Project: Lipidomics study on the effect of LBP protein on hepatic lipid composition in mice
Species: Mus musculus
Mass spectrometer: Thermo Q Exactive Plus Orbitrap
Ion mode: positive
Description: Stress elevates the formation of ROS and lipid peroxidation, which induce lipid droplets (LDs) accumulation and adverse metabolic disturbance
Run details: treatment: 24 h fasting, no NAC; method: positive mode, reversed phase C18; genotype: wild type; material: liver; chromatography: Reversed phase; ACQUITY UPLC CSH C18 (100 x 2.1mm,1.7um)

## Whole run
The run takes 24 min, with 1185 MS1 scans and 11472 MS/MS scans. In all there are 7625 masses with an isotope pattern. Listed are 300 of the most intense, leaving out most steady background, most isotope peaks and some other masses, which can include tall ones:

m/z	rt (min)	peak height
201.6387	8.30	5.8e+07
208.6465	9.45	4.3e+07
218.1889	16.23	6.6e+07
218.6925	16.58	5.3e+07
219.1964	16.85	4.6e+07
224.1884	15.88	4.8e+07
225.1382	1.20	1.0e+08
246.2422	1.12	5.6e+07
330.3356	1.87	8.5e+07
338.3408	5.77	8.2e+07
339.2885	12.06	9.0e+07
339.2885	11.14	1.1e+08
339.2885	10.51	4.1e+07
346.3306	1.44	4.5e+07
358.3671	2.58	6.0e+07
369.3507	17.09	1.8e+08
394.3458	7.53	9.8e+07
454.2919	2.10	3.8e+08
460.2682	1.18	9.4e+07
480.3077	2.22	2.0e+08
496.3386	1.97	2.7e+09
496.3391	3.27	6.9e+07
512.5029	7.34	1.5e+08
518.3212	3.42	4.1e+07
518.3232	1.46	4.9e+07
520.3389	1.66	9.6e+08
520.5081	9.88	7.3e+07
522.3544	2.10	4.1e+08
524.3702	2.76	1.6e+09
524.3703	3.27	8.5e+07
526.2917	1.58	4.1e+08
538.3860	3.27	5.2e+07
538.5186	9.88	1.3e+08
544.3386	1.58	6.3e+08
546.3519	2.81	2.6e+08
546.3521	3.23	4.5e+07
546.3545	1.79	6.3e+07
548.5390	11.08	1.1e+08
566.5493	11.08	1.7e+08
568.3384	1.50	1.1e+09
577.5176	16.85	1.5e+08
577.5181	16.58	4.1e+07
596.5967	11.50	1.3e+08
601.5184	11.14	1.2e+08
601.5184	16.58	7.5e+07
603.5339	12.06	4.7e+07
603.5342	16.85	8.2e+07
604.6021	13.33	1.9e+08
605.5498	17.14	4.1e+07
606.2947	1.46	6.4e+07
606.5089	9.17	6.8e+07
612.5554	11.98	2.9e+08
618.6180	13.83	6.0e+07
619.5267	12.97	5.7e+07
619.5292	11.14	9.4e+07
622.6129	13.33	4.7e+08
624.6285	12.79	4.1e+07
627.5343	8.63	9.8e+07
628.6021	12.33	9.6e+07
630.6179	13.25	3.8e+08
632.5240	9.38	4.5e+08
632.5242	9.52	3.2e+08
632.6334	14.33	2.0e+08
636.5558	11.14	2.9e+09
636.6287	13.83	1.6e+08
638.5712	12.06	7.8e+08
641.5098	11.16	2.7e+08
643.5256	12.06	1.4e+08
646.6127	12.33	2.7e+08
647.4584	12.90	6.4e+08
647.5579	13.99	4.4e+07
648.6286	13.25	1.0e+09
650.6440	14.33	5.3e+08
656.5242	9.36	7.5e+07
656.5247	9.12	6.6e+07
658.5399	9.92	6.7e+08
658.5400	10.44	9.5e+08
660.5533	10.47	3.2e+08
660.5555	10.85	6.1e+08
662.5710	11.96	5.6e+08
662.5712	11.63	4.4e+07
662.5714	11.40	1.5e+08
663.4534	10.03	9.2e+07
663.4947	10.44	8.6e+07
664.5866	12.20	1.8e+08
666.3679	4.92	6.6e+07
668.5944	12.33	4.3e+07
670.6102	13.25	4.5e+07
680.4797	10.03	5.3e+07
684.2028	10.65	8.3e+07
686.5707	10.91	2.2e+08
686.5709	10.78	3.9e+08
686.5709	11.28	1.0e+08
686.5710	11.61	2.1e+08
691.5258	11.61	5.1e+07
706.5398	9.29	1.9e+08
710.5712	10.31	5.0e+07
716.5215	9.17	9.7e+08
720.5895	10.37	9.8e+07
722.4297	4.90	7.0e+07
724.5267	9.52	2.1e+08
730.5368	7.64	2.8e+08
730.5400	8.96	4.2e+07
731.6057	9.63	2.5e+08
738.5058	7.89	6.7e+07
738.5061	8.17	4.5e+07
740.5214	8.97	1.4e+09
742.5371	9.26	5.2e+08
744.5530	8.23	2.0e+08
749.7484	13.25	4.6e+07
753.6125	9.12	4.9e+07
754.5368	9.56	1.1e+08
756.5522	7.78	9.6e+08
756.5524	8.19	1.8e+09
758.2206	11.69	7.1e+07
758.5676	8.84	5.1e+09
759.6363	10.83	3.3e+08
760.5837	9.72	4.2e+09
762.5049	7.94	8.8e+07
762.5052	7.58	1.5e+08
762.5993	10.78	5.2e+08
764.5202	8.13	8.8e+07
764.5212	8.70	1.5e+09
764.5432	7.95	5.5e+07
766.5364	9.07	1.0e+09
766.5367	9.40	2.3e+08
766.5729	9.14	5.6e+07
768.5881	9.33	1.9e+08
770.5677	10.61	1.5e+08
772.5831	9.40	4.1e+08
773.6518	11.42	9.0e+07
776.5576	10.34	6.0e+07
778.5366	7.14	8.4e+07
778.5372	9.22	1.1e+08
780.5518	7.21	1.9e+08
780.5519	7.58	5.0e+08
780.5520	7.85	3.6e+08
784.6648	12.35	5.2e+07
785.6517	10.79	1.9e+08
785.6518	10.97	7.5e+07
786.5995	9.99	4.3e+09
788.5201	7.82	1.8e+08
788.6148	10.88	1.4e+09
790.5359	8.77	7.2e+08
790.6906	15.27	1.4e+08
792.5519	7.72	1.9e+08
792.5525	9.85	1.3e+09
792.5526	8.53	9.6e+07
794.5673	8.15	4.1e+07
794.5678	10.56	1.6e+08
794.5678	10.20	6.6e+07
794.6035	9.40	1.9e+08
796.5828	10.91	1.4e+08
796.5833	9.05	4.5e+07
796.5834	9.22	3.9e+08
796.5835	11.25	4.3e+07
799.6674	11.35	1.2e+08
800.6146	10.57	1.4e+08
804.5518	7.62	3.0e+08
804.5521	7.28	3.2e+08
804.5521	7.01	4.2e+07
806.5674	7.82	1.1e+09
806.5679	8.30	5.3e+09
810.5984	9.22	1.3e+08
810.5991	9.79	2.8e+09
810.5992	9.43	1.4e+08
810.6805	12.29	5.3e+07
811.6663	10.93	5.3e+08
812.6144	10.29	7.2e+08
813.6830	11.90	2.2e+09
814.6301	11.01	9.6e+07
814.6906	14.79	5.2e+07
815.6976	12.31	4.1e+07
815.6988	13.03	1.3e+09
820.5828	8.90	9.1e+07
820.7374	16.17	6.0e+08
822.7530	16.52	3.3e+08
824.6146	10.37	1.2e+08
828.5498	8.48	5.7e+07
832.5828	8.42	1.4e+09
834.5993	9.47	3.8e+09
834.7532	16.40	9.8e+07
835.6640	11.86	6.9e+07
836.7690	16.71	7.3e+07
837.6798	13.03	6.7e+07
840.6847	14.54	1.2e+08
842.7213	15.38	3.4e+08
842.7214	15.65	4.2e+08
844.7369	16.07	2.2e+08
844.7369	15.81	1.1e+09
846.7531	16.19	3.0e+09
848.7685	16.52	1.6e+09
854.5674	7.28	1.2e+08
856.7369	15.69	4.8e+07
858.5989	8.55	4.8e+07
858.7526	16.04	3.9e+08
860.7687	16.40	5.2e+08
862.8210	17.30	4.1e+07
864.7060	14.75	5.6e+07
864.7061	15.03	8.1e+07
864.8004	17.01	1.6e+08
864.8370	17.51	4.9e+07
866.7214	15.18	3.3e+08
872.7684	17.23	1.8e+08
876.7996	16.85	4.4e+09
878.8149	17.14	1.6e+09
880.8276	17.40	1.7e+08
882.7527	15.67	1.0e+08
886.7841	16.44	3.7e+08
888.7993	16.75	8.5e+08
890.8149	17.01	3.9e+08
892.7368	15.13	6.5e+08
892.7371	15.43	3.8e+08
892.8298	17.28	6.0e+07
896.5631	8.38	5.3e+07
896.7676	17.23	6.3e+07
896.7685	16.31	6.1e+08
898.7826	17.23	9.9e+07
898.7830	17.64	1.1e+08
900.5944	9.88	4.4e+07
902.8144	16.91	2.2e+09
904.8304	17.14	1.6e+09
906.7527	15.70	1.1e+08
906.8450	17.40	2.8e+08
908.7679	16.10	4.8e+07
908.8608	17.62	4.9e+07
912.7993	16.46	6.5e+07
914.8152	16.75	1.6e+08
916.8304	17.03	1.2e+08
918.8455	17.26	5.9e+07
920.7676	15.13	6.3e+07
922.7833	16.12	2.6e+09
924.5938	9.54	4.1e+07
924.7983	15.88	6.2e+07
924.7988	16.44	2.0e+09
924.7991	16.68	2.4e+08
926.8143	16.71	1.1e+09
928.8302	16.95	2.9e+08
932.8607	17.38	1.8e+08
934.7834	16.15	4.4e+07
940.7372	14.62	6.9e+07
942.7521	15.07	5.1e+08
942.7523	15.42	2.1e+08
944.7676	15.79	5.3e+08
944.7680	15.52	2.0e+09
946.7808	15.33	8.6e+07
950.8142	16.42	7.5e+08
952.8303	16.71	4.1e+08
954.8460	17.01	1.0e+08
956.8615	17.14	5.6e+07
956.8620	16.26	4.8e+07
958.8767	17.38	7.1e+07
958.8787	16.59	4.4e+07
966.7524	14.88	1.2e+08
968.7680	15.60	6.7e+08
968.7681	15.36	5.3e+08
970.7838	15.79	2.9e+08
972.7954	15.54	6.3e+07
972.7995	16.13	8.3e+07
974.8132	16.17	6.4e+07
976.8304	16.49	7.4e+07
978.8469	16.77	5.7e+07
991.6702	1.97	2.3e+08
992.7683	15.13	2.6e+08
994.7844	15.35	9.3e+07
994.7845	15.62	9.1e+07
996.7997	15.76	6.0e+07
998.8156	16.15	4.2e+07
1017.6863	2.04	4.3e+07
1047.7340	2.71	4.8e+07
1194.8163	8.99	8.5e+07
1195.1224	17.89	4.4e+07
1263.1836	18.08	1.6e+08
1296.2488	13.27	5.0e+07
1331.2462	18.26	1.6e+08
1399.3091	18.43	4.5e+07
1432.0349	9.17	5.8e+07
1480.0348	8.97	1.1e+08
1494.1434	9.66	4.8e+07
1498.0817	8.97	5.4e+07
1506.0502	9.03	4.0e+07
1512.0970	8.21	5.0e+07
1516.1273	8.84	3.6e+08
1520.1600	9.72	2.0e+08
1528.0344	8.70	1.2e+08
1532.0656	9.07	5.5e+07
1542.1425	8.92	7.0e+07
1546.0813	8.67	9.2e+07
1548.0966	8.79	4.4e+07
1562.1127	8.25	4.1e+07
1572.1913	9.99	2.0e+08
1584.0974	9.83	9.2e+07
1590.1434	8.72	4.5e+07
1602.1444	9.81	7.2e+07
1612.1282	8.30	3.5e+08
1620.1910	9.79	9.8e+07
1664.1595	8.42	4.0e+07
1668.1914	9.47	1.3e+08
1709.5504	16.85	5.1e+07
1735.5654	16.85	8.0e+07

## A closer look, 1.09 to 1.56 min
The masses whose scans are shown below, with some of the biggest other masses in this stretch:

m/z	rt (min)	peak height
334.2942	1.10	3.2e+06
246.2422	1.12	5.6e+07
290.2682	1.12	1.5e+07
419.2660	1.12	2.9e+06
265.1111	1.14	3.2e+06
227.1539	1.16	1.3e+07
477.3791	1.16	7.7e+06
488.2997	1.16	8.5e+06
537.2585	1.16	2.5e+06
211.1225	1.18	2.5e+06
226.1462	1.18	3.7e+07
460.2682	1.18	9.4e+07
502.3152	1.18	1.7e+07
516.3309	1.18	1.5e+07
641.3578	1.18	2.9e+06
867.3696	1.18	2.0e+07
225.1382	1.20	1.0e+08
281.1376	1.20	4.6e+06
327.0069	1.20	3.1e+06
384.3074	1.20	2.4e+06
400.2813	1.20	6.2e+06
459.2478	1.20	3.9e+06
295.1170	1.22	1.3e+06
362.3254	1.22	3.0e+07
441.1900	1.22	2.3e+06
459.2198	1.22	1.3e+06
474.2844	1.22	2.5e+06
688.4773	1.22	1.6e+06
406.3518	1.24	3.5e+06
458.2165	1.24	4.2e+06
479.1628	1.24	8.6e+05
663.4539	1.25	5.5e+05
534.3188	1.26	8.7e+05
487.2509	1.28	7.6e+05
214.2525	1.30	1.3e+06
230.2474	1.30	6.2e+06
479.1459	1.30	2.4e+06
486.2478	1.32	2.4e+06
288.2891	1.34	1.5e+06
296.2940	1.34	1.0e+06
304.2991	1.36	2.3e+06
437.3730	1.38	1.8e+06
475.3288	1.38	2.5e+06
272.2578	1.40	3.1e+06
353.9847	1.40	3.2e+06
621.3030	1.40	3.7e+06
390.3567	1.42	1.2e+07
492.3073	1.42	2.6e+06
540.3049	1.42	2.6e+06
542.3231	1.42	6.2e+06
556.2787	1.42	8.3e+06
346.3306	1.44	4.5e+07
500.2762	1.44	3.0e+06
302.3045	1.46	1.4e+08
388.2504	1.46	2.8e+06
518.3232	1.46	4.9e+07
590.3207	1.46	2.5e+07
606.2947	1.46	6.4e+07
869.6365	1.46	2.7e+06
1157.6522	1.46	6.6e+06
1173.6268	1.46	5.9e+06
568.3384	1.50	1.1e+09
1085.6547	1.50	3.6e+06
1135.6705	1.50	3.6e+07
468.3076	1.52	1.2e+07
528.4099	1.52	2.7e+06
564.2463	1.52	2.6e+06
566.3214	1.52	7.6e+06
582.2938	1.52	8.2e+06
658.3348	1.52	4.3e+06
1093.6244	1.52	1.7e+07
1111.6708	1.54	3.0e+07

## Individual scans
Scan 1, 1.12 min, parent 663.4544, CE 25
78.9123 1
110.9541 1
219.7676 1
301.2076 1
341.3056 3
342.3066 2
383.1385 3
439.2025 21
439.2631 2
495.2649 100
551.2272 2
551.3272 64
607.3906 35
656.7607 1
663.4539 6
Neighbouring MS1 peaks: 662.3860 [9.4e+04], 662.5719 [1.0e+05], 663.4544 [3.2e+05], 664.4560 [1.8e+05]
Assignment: Neutral formula C42H63O4P ([M+H]+); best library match Tris(2,4-di-tert-butylphenyl)phosphate, SMILES CC(C)(C)c1ccc(OP(=O)(Oc2ccc(C(C)(C)C)cc2C(C)(C)C)Oc2ccc(C(C)(C)C)cc2C(C)(C)C)c(C(C)(C)C)c1.
Peaks:
- m/z 439.2025 C26H32O4P+
- m/z 495.2649 C30H40O4P+
- m/z 551.3272 C34H48O4P+
- m/z 607.3906 C38H56O4P+ (loss of C4H8)
- m/z 663.4539 precursor

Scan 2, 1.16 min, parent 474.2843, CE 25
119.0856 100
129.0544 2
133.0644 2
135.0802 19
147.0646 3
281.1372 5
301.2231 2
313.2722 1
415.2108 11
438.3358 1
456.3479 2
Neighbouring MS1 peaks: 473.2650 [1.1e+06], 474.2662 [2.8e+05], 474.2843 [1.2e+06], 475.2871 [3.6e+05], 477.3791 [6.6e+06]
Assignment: The ion is C27H40NO6+. Confidence 0.91.
Peaks:
- m/z 119.0856 C9H11+
- m/z 135.0802 C9H11O+
- m/z 415.2108 C24H31O6+ (loss of C3H9N)

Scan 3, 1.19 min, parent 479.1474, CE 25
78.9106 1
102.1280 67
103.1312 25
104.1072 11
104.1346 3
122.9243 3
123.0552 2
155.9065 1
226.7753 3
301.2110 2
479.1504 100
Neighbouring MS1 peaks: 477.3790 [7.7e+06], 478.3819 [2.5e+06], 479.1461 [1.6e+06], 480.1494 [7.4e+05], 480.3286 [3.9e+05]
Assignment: Tentative composition C25H28KO7+. This ion alone may not settle the call. Some main peaks are unassigned, so the spectrum may be mixed.

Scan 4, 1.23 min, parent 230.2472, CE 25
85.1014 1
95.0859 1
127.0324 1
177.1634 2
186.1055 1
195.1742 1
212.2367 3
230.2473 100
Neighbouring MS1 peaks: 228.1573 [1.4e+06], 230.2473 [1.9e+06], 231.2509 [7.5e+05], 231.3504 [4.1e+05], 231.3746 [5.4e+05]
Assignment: Mass differences fit H2O to 212.2367. Fragments with one fitting formula: 85.1014 C6H13+.

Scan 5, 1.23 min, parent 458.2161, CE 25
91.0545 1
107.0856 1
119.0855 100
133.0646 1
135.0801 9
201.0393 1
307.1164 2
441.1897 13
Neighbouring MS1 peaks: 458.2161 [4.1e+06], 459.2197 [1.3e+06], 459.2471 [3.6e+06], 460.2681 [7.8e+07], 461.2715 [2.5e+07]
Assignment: Tentative composition C25H32NO7+. Confidence 0.74.
Peaks:
- m/z 119.0855 C9H11+
- m/z 135.0801 C9H11O+
- m/z 441.1897 C25H29O7+ (loss of NH3)

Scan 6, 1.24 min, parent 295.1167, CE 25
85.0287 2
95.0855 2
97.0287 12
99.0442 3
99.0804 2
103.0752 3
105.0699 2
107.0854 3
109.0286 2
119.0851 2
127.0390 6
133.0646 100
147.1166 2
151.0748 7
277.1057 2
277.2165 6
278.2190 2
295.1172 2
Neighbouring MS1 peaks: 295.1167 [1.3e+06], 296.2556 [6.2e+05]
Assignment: The ion is C15H19O6+. Confidence 1.00.
Peaks:
- m/z 97.0287 C5H5O2+
- m/z 127.0390 C6H7O3+
- m/z 133.0646 C9H9O+
- m/z 151.0748 C9H11O2+
- m/z 295.1172 precursor

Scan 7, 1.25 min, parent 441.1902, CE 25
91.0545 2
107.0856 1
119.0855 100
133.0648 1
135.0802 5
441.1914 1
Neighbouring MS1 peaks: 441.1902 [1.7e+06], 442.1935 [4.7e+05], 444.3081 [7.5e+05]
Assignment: Comes out with scan 5, and the two masses fit one molecule, C25H28O7, as [M+NH4]+ there and [M+H]+ here. That would make the ion C25H29O7+.
Peaks:
- m/z 119.0855 C9H11+
- m/z 135.0802 C9H11O+
- m/z 441.1914 precursor

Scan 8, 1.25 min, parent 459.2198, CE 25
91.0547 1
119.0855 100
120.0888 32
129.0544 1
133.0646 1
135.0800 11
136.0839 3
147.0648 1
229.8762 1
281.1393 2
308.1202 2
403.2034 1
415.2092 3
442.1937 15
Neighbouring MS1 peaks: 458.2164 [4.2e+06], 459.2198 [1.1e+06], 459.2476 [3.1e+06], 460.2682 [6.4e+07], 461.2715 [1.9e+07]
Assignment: Tentative composition C25H32NO7+. What was isolated is the M+1 isotope of that ion. Confidence 0.73. The spectrum may be mixed.

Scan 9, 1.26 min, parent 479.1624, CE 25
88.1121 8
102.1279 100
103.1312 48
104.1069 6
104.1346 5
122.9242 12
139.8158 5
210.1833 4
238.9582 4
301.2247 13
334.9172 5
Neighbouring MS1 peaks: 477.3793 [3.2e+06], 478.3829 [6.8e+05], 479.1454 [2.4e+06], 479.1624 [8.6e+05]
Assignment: Fragments with one fitting formula: 104.1069 C5H14NO+, 102.1279 C6H16N+, 88.1121 C5H14N+. The spectrum may be mixed.

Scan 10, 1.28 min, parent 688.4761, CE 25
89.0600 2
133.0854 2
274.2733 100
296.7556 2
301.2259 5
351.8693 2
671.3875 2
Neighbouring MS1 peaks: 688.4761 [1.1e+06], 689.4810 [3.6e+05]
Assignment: No annotation.

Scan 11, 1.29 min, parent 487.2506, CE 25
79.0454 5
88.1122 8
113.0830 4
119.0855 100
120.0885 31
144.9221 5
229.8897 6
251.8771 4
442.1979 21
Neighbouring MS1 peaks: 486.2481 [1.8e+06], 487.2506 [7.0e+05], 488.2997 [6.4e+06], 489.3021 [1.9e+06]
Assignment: Fragments with one fitting formula: 119.0855 C9H11+, 88.1122 C5H14N+.

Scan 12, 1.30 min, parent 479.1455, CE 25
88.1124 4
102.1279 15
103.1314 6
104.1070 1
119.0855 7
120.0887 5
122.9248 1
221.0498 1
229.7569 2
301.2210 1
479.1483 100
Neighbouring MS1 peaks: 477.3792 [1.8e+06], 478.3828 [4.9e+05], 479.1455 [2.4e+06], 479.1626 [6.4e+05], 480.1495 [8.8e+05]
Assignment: Comes out with scan 5, and together they fit one molecule, C25H28O7, as [M+NH4]+ there and [M+K]+ here. The ion is then C25H28KO7+.

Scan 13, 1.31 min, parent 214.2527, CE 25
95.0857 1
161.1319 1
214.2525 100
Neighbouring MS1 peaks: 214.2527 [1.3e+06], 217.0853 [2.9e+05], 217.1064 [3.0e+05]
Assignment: The ion is C14H32N+. This scan alone may not settle the call.

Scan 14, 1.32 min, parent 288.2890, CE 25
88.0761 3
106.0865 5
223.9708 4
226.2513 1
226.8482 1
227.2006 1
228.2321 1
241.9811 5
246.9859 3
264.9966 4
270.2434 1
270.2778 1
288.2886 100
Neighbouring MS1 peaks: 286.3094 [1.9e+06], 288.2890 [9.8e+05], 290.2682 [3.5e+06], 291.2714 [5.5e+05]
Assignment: Fragments with one fitting formula: 106.0865 C4H12NO2+, 88.0761 C4H10NO+.

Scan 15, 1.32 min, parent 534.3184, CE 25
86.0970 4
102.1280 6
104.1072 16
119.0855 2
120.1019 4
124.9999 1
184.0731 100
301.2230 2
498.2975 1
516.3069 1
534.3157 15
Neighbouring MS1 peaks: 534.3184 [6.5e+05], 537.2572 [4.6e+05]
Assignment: Likely the lipid PC 18:2 (C26H48NO8P, [M+H]+). Confidence 0.90.
Peaks:
- m/z 102.1280 C6H16N+
- m/z 104.1072 C5H14NO+
- m/z 184.0731 C5H15NO4P+
- m/z 534.3157 precursor

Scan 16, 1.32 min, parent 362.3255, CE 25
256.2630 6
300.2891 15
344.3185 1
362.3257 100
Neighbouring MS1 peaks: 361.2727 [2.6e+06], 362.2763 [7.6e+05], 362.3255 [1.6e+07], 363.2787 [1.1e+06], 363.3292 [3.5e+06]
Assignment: C20H44NO4+; most likely C20H43NO4 as [M+H]+. No structure assigned. Confidence 0.87. Class: Organonitrogen compounds.
Peaks:
- m/z 256.2630 C16H34NO+
- m/z 300.2891 C18H38NO2+ (loss of C2H6O2)
- m/z 362.3257 precursor
Structure candidates for C20H43NO4 [M+H]+, most likely first:
- CCCCCCCCCCCCN(CCOCCO)CCOCCO 0.36
- none of these 0.64

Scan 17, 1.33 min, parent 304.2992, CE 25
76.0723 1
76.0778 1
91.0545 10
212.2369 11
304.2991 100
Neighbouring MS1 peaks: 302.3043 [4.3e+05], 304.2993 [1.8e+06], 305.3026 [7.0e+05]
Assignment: The ion is C21H38N+. Confidence 1.00. Class: Benzene and substituted derivatives.
Peaks:
- m/z 91.0545 C7H7+
- m/z 212.2369 C14H30N+ (loss of C7H8)
- m/z 304.2991 precursor

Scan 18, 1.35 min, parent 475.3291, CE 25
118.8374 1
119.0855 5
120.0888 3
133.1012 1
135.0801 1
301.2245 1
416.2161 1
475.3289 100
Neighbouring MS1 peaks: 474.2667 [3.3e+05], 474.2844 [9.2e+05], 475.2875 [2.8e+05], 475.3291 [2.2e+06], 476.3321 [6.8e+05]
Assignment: Fragments with one fitting formula: 133.1012 C10H13+, 119.0855 C9H11+.

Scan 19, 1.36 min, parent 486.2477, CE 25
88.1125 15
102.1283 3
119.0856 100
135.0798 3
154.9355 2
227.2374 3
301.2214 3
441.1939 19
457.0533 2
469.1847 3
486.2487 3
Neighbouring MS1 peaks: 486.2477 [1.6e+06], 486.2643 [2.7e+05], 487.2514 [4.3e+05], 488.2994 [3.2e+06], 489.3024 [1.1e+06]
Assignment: Fragments with one fitting formula: 119.0856 C9H11+, 88.1125 C5H14N+.

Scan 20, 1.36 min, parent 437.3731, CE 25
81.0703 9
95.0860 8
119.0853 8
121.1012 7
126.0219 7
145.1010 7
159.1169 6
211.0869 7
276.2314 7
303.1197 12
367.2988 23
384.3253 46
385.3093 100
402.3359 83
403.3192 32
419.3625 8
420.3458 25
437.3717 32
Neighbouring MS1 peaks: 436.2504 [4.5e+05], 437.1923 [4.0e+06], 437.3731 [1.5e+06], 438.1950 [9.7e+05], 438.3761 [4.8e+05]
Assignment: Formula candidates: C26H49N2O3+, score 0.93. The first would be C26H48N2O3 as [M+H]+. Under C26H49N2O3+: assigned ions: 419.3625 C26H47N2O2+, 402.3359 C26H44NO2+, 384.3253 C26H42NO+, 159.1169 C12H15+, 145.1010 C11H13+, 121.1012 C9H13+, 119.0853 C9H11+, 95.0860 C7H11+, 81.0703 C6H9+. The spectrum may be mixed.

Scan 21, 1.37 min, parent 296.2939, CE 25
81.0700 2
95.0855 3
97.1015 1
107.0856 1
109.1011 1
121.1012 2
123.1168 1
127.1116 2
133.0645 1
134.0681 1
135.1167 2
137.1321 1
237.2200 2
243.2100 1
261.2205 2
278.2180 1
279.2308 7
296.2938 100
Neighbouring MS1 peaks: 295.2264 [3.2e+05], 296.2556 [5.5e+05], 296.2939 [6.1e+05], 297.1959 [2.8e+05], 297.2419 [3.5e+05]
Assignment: Tentative composition C19H38NO+. This spectrum alone may not be enough to confirm it. Confidence 0.67.
Peaks:
- m/z 81.0700 C6H9+
- m/z 95.0855 C7H11+
- m/z 97.1015 C7H13+
- m/z 107.0856 C8H11+
- m/z 109.1011 C8H13+
- m/z 121.1012 C9H13+
- m/z 123.1168 C9H15+
- m/z 127.1116 C8H15O+
- m/z 135.1167 C10H15+
- m/z 137.1321 C10H17+
- m/z 296.2938 precursor

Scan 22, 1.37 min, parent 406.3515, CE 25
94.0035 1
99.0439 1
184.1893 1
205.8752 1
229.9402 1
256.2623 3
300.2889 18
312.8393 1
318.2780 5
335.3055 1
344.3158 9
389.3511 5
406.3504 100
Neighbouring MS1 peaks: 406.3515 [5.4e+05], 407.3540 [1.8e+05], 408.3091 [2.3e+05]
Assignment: Formula candidates: C22H48NO5+, score 0.71. Under C22H48NO5+: fragment formulas: 344.3158 C20H42NO3+, 300.2889 C18H38NO2+, 99.0439 C5H7O2+.

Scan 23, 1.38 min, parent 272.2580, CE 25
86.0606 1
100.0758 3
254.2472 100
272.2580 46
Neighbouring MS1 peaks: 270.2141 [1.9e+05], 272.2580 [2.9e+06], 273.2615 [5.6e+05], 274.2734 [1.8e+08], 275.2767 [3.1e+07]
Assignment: C16H34NO2+; most likely C16H33NO2 as [M+H]+. No structure assigned. Confidence 0.98.
Peaks:
- m/z 254.2472 C16H32NO+ (loss of H2O)
- m/z 272.2580 precursor

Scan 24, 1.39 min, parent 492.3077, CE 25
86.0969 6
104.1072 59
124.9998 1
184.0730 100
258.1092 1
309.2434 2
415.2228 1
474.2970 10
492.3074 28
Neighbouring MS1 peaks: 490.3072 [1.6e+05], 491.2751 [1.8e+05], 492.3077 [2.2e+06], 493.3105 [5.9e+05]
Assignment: [M+H]+ of LPC 16:2, C24H46NO7P (rule-based lipid annotation).
Peaks:
- m/z 86.0969 C5H12N+
- m/z 104.1072 C5H14NO+
- m/z 184.0730 C5H15NO4P+
- m/z 474.2970 C24H45NO6P+ (loss of H2O)
- m/z 492.3074 precursor

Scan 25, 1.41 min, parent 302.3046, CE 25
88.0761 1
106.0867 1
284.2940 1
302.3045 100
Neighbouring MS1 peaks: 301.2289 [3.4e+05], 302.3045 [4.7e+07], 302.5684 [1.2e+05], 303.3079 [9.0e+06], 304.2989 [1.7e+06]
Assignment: The ion is C18H40NO2+.

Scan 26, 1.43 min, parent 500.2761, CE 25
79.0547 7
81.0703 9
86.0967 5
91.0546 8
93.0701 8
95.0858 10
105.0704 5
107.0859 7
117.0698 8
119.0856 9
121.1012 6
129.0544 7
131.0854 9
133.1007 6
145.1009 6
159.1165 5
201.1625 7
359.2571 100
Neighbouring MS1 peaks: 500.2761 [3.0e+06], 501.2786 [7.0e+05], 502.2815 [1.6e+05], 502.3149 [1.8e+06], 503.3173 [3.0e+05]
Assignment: [M+H]+ of LPE 20:5, C25H42NO7P (rule-based lipid annotation).
Peaks:
- m/z 79.0547 C6H7+
- m/z 81.0703 C6H9+
- m/z 91.0546 C7H7+
- m/z 93.0701 C7H9+
- m/z 95.0858 C7H11+
- m/z 105.0704 C8H9+
- m/z 107.0859 C8H11+
- m/z 117.0698 C9H9+
- m/z 119.0856 C9H11+
- m/z 121.1012 C9H13+
- m/z 129.0544 C6H9O3+
- m/z 131.0854 C10H11+
- m/z 133.1007 C10H13+
- m/z 145.1009 C11H13+
- m/z 159.1165 C12H15+

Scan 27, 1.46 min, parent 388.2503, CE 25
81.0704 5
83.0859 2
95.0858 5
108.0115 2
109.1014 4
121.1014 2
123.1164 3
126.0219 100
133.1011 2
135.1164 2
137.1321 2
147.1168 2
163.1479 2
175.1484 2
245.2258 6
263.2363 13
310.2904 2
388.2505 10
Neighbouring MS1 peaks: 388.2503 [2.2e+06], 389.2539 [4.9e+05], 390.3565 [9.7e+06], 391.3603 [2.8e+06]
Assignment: C20H37NO4S, seen as [M+H]+: FA 18:2 amide of taurine. The chain is known only by its carbons and double bonds.
Peaks:
- m/z 81.0704 C6H9+
- m/z 83.0859 C6H11+
- m/z 95.0858 C7H11+
- m/z 108.0115 C2H6NO2S+
- m/z 109.1014 C8H13+
- m/z 121.1014 C9H13+
- m/z 123.1164 C9H15+
- m/z 126.0219 C2H8NO3S+
- m/z 133.1011 C10H13+
- m/z 135.1164 C10H15+
- m/z 137.1321 C10H17+
- m/z 147.1168 C11H15+
- m/z 163.1479 C12H19+
- m/z 175.1484 C13H19+
- m/z 245.2258 C18H29+
- m/z 263.2363 C18H31O+
- m/z 388.2505 precursor

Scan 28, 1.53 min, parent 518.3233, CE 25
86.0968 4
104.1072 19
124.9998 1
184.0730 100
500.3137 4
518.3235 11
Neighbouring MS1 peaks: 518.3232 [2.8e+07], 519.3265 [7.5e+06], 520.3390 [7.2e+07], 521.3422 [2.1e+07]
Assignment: LPC 18:3, C26H48NO7P, [M+H]+; lysophosphatidylcholine by its class-specific fragments.
Peaks:
- m/z 104.1072 C5H14NO+
- m/z 184.0730 C5H15NO4P+
- m/z 518.3235 precursor

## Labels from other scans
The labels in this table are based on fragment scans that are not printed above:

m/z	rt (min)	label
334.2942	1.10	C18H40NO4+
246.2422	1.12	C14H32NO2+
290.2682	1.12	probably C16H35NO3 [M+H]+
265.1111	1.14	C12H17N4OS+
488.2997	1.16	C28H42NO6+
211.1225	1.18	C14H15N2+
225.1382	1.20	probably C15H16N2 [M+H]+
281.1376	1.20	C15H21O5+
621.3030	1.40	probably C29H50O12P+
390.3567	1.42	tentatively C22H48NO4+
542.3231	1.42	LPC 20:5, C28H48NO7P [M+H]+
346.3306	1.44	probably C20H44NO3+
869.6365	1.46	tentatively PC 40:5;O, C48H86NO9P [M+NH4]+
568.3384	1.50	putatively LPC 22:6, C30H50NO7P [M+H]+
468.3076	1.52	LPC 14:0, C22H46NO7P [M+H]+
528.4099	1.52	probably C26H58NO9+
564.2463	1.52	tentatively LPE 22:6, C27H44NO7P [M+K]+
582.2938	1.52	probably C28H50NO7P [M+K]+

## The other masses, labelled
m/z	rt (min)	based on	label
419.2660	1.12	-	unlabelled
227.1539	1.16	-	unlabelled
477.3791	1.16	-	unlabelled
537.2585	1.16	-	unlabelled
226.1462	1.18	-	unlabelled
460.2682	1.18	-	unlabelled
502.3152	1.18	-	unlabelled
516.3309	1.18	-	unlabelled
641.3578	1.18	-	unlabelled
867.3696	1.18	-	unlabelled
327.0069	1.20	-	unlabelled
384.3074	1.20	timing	probably [M+Na]+ of the molecule that gives 362.3254 (C20H43NO4)
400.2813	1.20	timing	probably [M+K]+ of the molecule that gives 362.3254 (C20H43NO4)
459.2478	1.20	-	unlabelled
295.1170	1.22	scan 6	C15H19O6+
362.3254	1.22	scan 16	probably C20H43NO4 [M+H]+
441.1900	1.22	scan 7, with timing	probably [M+H]+ of the molecule that gives 458.2165 (tentatively C25H28O7)
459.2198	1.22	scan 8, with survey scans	probably an isotope peak of 458.2165
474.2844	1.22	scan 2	C27H40NO6+
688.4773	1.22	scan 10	unlabelled
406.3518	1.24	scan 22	unlabelled
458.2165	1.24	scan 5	tentatively C25H32NO7+, which with 441.1900 and 479.1459 fits [M+NH4]+ of C25H28O7
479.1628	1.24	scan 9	unlabelled
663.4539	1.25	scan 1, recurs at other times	putatively Tris(2,4-di-tert-butylphenyl)phosphate, C42H63O4P [M+H]+, usually a lab contaminant (perhaps background, or a peak's tail)
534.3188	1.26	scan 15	likely PC 18:2, C26H48NO8P [M+H]+
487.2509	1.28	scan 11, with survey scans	probably an isotope peak of 486.2478
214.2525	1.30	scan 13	probably C14H32N+
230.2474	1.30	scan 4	unlabelled
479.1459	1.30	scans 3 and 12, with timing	probably [M+K]+ of the molecule that gives 458.2165 (tentatively C25H28O7)
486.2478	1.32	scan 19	unlabelled
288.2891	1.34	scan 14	unlabelled
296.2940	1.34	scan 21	tentatively C19H38NO+
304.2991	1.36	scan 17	C21H38N+
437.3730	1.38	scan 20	unlabelled
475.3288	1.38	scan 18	unlabelled
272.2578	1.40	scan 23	probably C16H33NO2 [M+H]+
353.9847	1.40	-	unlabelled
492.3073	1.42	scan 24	LPC 16:2, C24H46NO7P [M+H]+
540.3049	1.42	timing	probably [M+Na]+ of the molecule that gives 518.3232 (LPC 18:3)
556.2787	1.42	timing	probably [M+K]+ of the molecule that gives 518.3232 (LPC 18:3)
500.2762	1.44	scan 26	LPE 20:5, C25H42NO7P [M+H]+
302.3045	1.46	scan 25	probably C18H40NO2+
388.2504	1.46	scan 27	putatively FA 18:2 amide of taurine, C20H37NO4S [M+H]+
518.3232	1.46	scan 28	LPC 18:3, C26H48NO7P [M+H]+
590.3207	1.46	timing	probably [M+Na]+ of the molecule that gives 568.3384 (putatively LPC 22:6)
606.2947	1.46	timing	probably [M+K]+ of the molecule that gives 568.3384 (putatively LPC 22:6)
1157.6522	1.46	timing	probably [2M+Na]+ of the molecule that gives 568.3384 (putatively LPC 22:6)
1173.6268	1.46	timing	probably [2M+K]+ of the molecule that gives 568.3384 (putatively LPC 22:6)
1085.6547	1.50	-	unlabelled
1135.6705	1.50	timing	probably [2M+H]+ of the molecule that gives 568.3384 (putatively LPC 22:6)
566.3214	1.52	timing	probably [M+Na]+ of the molecule that gives 582.2938 (C28H50NO7P)
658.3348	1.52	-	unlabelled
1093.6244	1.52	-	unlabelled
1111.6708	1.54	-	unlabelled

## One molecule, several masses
- At 1.22 min, 3 masses probably come from one molecule, C20H43NO4: 362.3254 [M+H]+, 384.3074 [M+Na]+ and 400.2813 [M+K]+.
- At 1.24 min, 3 masses probably come from one molecule, C25H28O7: 458.2165 [M+NH4]+, 441.1900 [M+H]+ and 479.1459 [M+K]+.
- At 1.46 min, 3 masses probably come from one molecule, LPC 18:3 (C26H48NO7P): 518.3232 [M+H]+, 540.3049 [M+Na]+ and 556.2787 [M+K]+.
- At 1.50 min, 6 masses probably come from one molecule, putatively LPC 22:6 (C30H50NO7P): 568.3384 [M+H]+, 590.3207 [M+Na]+, 606.2947 [M+K]+, 1135.6705 [2M+H]+, 1157.6522 [2M+Na]+ and 1173.6268 [2M+K]+.
- At 1.52 min, 2 masses probably come from one molecule, C28H50NO7P: 582.2938 [M+K]+ and 566.3214 [M+Na]+.